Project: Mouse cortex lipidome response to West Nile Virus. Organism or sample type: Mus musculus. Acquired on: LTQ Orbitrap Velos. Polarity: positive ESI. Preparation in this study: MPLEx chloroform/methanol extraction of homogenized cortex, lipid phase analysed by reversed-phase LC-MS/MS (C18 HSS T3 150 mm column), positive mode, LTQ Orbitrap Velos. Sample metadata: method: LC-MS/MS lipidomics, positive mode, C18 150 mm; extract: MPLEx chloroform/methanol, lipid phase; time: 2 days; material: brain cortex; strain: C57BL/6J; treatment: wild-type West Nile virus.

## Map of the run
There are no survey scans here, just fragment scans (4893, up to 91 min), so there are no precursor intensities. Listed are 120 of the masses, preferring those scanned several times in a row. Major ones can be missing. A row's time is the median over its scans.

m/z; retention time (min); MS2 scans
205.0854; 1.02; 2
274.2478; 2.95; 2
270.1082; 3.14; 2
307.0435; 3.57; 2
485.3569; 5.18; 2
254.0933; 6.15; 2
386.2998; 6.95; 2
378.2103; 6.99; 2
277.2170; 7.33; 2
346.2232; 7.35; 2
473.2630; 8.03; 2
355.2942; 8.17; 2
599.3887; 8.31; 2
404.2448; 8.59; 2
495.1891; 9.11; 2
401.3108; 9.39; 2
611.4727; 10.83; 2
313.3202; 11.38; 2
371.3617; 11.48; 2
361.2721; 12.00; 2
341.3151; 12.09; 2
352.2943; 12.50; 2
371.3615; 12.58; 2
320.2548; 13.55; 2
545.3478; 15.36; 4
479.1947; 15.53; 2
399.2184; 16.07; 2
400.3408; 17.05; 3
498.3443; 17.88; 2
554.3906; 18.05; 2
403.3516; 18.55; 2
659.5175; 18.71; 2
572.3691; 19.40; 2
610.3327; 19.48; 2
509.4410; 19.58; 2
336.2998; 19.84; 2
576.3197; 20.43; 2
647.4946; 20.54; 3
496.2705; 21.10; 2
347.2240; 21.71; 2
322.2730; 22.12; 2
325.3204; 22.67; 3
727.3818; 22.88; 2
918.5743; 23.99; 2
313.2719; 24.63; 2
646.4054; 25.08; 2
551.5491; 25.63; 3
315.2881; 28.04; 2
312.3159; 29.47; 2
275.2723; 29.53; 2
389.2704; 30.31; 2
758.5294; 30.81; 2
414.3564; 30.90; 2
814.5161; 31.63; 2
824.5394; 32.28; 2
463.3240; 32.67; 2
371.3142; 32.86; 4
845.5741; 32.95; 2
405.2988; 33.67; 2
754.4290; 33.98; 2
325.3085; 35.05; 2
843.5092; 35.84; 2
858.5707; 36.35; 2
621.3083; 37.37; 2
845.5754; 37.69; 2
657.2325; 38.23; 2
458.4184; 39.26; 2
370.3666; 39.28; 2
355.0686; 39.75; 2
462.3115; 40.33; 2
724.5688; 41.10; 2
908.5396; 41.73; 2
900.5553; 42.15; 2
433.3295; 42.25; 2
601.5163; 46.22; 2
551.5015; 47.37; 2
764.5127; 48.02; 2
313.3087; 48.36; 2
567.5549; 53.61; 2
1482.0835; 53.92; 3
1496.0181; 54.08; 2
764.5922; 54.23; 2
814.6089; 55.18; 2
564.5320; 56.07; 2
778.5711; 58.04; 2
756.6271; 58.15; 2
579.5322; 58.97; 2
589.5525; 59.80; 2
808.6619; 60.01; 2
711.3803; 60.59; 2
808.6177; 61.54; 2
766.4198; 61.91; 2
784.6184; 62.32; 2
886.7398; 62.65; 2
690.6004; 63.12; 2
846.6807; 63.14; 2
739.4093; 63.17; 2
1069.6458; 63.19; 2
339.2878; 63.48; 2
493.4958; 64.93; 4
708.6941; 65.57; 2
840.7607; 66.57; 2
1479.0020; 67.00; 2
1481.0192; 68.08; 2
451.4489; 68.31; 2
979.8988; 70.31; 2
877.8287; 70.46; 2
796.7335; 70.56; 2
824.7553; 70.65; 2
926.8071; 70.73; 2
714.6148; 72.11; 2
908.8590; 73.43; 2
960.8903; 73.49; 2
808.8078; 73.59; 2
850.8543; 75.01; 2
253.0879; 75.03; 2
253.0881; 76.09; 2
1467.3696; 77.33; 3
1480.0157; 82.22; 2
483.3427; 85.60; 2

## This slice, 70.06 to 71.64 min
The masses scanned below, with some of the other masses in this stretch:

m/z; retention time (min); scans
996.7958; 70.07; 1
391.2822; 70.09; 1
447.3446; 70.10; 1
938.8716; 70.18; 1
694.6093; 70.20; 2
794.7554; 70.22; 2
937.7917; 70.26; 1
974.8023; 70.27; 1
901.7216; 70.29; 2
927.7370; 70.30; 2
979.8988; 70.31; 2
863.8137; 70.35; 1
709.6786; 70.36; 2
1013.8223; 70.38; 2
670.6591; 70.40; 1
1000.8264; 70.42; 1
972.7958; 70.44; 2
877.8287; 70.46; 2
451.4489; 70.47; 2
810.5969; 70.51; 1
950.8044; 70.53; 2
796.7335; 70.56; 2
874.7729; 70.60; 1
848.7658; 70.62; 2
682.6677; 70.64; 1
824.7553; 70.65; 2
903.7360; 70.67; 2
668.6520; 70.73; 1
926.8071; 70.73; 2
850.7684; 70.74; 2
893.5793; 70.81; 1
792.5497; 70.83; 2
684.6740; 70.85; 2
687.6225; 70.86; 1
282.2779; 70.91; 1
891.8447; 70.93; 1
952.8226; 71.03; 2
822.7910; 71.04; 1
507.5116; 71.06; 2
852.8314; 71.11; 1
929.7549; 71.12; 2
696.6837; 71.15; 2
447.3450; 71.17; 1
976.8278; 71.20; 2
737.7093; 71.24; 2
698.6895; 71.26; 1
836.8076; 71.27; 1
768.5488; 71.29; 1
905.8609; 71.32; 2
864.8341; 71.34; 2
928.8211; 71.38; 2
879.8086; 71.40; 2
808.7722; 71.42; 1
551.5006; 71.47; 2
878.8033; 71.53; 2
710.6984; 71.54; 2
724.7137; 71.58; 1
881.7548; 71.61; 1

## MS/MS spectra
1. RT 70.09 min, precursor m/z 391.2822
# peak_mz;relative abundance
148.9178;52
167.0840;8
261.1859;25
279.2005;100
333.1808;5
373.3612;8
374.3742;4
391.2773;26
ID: Best ion formula, uncertain: C24H39O4+. Some main peaks are unassigned, so the spectrum may be mixed.

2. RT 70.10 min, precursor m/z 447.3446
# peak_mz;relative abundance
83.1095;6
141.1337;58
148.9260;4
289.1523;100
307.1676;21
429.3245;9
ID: Best ion formula, uncertain: C28H47O4+. This scan alone may not settle the call. Some main peaks are unassigned, so the spectrum may be mixed.

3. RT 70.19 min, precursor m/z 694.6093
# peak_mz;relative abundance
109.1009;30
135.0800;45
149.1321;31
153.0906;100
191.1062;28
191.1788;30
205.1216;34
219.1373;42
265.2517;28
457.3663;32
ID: Likely formula C46H76O3 ([M+NH4]+, ion C46H80NO3+). Class: Prenol lipids.
Structure candidates for C46H76O3 [M+NH4]+, most likely first: CCCCCCCCCCCCCCCCCC(=O)Oc1cc2c(c(C)c1C)OC(C)(CCC=C(C)CCC=C(C)CCC=C(C)C)CC2 (in silico) (0.11) | other (0.89)
Peak formulas, by exact mass: 109.1009 C8H13+ | 135.0800 C9H11O+ | 149.1321 C11H17+ | 153.0906 C9H13O2+ | 191.1062 C12H15O2+ | 191.1788 C14H23+ | 205.1216 C13H17O2+ | 219.1373 C14H19O2+ | 265.2517 C18H33O+ | 457.3663 C30H49O3+

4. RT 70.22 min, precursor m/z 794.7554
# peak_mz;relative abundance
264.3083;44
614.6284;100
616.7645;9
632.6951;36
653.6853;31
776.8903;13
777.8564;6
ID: Best ion formula, uncertain: C50H100NO5+. This scan alone may not settle the call. Some main peaks are unassigned, so the spectrum may be mixed.

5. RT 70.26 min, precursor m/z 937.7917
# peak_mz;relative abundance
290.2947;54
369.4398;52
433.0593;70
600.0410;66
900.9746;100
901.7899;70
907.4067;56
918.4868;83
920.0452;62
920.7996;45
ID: Best ion formula, uncertain: C59H105N2O6+. This ion alone may not settle the call.

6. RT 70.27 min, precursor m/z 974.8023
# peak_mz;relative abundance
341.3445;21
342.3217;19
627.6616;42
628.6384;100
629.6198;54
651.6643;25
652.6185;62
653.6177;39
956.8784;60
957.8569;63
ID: Best ion formula, uncertain: C63H106NO6+. The selected precursor is its M+2 isotope peak.

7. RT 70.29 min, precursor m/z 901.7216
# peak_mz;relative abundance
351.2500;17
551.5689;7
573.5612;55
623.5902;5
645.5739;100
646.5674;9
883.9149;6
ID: Best ion formula, uncertain: C57H98NaO6+. This scan alone may not settle the call.

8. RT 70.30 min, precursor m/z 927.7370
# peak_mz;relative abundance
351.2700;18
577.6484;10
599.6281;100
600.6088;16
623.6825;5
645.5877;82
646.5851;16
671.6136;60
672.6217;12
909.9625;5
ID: The ion is C59H100NaO6+. This scan alone may not settle the call.

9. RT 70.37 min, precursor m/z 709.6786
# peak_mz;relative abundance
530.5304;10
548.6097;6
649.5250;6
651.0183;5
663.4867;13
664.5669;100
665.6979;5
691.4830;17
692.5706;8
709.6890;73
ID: Best ion formula, uncertain: C44H89N2O4+. This ion alone may not settle the call. Some main peaks are unassigned, so the spectrum may be mixed.

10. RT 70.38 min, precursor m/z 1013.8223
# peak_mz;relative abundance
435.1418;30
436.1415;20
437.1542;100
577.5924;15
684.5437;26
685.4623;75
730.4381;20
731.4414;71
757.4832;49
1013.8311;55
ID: The ion is C65H109N2O6+. This ion alone may not settle the call.

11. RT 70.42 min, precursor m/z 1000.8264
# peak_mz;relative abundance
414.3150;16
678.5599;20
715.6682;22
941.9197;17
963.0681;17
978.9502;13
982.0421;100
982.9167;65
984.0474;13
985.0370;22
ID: Best ion formula, uncertain: C65H110NO6+. This scan alone may not settle the call.

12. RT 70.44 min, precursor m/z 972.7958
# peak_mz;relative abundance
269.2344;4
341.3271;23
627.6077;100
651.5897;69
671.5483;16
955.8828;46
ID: Best ion formula, uncertain: C63H106NO6+.
Peak formulas, by exact mass: 627.6077 C43H79O2+ | 651.5897 C41H79O5+ | 671.5483 C42H73NO5+•

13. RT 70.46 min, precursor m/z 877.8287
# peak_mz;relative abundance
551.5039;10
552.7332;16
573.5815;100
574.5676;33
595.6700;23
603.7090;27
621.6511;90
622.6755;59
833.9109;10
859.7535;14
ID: Best ion formula, uncertain: C55H109N2O5+. This ion alone may not settle the call.
Peak formulas, by exact mass: 551.5039 C35H67O4+ | 621.6511 C42H85O2+

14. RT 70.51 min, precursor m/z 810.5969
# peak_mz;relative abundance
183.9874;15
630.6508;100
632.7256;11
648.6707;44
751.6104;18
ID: Likely the lipid PC 38:4 (C46H84NO8P, [M+H]+).
Peak formulas, by exact mass: 630.6508 C43H84NO+

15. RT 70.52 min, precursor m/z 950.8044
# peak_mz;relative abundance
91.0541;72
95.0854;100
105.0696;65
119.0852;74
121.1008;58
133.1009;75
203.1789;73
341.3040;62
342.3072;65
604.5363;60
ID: Best ion formula, uncertain: C61H106NO6+. The selected precursor is its M+2 isotope peak.

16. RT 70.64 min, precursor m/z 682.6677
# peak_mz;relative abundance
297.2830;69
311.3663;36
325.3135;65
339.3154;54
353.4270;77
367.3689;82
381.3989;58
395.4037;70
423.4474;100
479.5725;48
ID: Best ion formula, uncertain: C43H88NO4+. Some main peaks are unassigned, so the spectrum may be mixed.

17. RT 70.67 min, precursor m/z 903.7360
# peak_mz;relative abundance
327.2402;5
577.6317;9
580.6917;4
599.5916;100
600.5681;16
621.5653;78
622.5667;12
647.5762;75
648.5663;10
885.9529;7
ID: The ion is C57H100NaO6+. This scan alone may not settle the call.

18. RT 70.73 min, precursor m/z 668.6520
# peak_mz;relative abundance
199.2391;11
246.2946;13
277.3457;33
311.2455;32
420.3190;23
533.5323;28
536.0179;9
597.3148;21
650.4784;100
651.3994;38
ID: Best ion formula, uncertain: C42H86NO4+. This scan alone may not settle the call.

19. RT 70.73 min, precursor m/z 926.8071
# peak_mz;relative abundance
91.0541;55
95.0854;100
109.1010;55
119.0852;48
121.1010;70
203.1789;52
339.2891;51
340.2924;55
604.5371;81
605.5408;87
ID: Best ion formula, uncertain: C59H106NO6+. The selected precursor is its M+2 isotope peak.

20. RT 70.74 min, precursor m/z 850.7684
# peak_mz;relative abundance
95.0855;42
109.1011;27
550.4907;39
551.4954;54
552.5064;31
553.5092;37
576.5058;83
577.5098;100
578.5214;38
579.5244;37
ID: Best ion formula, uncertain: C53H102NO6+. The selected precursor is its M+2 isotope peak.

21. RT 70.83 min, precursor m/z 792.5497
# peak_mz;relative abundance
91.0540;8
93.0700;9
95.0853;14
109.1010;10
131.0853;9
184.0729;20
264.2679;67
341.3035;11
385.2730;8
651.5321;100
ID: The ion is C45H79NO8P+. Class: Glycerophospholipids.
Peak formulas, by exact mass: 91.0540 C7H7+ | 93.0700 C7H9+ | 95.0853 C7H11+ | 109.1010 C8H13+ | 131.0853 C10H11+ | 184.0729 C5H15NO4P+ | 264.2679 C18H34N+ | 341.3035 C21H41O3+ | 385.2730 C25H37O3+

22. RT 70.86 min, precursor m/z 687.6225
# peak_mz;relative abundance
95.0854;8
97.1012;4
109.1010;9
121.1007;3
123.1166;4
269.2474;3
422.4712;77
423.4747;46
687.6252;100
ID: Best ion formula, uncertain: C43H84NaO4+. This ion alone may not settle the call.

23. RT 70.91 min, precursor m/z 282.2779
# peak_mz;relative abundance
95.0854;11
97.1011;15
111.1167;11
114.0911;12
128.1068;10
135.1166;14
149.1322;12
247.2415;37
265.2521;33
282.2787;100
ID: Tentatively the lipid FA 18:1 amide (C18H35NO, [M+H]+).
Peak formulas, by exact mass: 95.0854 C7H11+ | 97.1011 C7H13+ | 111.1167 C8H15+ | 114.0911 C6H12NO+ | 128.1068 C7H14NO+ | 135.1166 C10H15+ | 149.1322 C11H17+ | 247.2415 C18H31+ | 265.2521 C18H33O+ | 282.2787 C18H36NO+ (precursor)

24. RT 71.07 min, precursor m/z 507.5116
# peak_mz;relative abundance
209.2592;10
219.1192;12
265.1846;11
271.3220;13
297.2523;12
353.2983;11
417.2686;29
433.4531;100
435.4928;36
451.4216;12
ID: Best ion formula, uncertain: C34H67O2+.

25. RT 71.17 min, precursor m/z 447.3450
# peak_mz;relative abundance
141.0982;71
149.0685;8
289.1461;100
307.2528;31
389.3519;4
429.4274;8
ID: Best ion formula, uncertain: C28H47O4+. This scan alone may not settle the call. Some main peaks are unassigned, so the spectrum may be mixed.

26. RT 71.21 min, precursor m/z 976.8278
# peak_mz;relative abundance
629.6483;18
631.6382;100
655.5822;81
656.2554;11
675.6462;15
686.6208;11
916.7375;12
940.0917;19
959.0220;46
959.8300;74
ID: The ion is C63H110NO6+. Class: Glycerolipids.
Peak formulas, by exact mass: 631.6382 C43H83O2+ | 655.5822 C47H75O+ | 686.6208 C48H80NO+ | 959.8300 C63H109NO5+•

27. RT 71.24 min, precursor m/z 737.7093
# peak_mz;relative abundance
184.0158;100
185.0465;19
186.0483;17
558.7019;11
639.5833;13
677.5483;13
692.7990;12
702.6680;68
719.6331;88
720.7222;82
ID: Best ion formula, uncertain: C46H93N2O4+. This ion alone may not settle the call.

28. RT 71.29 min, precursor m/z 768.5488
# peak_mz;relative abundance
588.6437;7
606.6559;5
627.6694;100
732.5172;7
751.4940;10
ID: Best ion formula, uncertain: C43H79NO8P+. Some main peaks are unassigned, so the spectrum may be mixed.

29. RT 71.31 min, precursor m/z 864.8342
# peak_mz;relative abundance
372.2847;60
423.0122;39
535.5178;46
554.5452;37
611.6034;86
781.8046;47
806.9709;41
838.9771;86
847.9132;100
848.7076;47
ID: Best ion formula, uncertain: C55H110NO5+.

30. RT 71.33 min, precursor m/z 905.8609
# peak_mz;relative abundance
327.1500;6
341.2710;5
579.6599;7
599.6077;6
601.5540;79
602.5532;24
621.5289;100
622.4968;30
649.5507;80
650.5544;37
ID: Best ion formula, uncertain: C57H113N2O5+. This ion alone may not settle the call.

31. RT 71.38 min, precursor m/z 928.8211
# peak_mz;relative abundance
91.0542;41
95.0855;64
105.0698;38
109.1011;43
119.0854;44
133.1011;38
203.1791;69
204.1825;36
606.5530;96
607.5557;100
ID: Best ion formula, uncertain: C59H108NO6+. The selected precursor is its M+2 isotope peak.

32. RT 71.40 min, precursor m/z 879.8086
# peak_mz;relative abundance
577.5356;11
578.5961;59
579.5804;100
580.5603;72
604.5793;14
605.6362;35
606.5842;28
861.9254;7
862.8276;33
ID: Best ion formula, uncertain: C54H107N2O6+. This scan alone may not settle the call.
Peak formulas, by exact mass: 579.5804 C37H75N2O2+ | 605.6362 C40H81N2O+

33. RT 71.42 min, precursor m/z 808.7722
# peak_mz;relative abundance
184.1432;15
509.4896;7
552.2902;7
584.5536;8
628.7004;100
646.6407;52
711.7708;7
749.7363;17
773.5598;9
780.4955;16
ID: Best ion formula, uncertain: C51H102NO5+.

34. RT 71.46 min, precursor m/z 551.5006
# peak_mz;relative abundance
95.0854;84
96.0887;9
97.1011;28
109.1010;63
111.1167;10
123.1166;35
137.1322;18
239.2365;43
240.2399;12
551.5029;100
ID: The ion is C35H67O4+. Class: Glycerolipids.
Peak formulas, by exact mass: 95.0854 C7H11+ | 97.1011 C7H13+ | 109.1010 C8H13+ | 111.1167 C8H15+ | 123.1166 C9H15+ | 137.1322 C10H17+ | 239.2365 C16H31O+ | 551.5029 C35H67O4+ (precursor)

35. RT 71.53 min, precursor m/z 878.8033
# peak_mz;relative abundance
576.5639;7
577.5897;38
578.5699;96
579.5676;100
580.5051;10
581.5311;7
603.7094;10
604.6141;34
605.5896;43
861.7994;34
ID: Best ion formula, uncertain: C55H106NO6+.

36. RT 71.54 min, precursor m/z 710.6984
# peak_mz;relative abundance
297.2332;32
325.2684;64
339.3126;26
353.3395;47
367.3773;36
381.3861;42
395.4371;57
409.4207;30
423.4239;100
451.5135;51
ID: Best ion formula, uncertain: C45H92NO4+.

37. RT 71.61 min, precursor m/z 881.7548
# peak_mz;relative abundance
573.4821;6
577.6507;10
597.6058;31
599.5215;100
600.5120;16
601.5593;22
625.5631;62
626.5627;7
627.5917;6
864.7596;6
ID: The ion is C55H102NaO6+. This scan alone may not settle the call.

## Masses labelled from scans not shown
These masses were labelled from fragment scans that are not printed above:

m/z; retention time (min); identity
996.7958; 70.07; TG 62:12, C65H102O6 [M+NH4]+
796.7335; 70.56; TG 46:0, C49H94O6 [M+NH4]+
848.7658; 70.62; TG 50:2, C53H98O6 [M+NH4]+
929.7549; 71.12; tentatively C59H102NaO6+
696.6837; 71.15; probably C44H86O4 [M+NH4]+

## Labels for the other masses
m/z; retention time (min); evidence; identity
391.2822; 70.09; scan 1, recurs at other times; tentatively C24H39O4+ (the spectrum may be mixed) (perhaps background, or a peak's tail)
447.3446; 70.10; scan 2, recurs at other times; tentatively C28H47O4+ (the spectrum may be mixed) (perhaps background, or a peak's tail)
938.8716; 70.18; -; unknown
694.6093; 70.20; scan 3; probably C46H76O3 [M+NH4]+
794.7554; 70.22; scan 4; tentatively C50H100NO5+ (the spectrum may be mixed)
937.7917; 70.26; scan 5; tentatively C59H105N2O6+
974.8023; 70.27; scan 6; perhaps an isotope peak of C63H106NO6+
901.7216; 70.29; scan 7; tentatively C57H98NaO6+
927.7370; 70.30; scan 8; probably C59H100NaO6+
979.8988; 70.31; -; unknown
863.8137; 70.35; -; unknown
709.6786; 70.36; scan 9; tentatively C44H89N2O4+ (the spectrum may be mixed)
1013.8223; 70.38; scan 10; probably C65H109N2O6+
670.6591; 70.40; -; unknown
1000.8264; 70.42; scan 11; tentatively C65H110NO6+
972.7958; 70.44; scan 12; tentatively C63H106NO6+
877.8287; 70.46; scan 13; tentatively C55H109N2O5+
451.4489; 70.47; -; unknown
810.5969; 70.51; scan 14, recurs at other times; likely PC 38:4, C46H84NO8P [M+H]+ (perhaps background, or a peak's tail)
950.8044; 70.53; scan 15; perhaps an isotope peak of C61H106NO6+
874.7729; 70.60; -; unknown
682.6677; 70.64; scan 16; tentatively C43H88NO4+ (the spectrum may be mixed)
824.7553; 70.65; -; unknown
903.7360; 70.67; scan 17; probably C57H100NaO6+
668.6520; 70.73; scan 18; tentatively C42H86NO4+
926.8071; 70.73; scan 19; perhaps an isotope peak of C59H106NO6+
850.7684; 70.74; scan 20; perhaps an isotope peak of C53H102NO6+
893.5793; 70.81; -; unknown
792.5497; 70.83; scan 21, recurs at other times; C45H79NO8P+ (perhaps background, or a peak's tail)
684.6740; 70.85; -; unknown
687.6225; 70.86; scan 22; tentatively C43H84NaO4+
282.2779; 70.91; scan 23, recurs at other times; tentatively FA 18:1 amide, C18H35NO [M+H]+, usually a lab contaminant (perhaps background, or a peak's tail)
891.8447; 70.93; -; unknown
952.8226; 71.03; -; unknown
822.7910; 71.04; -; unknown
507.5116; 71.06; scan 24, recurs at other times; tentatively C34H67O2+ (perhaps background, or a peak's tail)
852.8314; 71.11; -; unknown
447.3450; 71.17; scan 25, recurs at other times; tentatively C28H47O4+ (the spectrum may be mixed) (perhaps background, or a peak's tail)
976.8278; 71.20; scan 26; C63H110NO6+
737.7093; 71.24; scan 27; tentatively C46H93N2O4+
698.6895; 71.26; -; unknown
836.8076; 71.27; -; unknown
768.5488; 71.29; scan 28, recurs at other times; tentatively C43H79NO8P+ (the spectrum may be mixed) (perhaps background, or a peak's tail)
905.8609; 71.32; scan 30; tentatively C57H113N2O5+
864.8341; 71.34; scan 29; tentatively C55H110NO5+
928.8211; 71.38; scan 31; perhaps an isotope peak of C59H108NO6+
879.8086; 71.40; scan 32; tentatively C54H107N2O6+
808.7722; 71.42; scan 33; tentatively C51H102NO5+
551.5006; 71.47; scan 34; C35H67O4+
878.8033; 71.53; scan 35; perhaps an isotope peak of C55H106NO6+
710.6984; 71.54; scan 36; tentatively C45H92NO4+
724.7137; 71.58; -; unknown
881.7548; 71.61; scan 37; probably C55H102NaO6+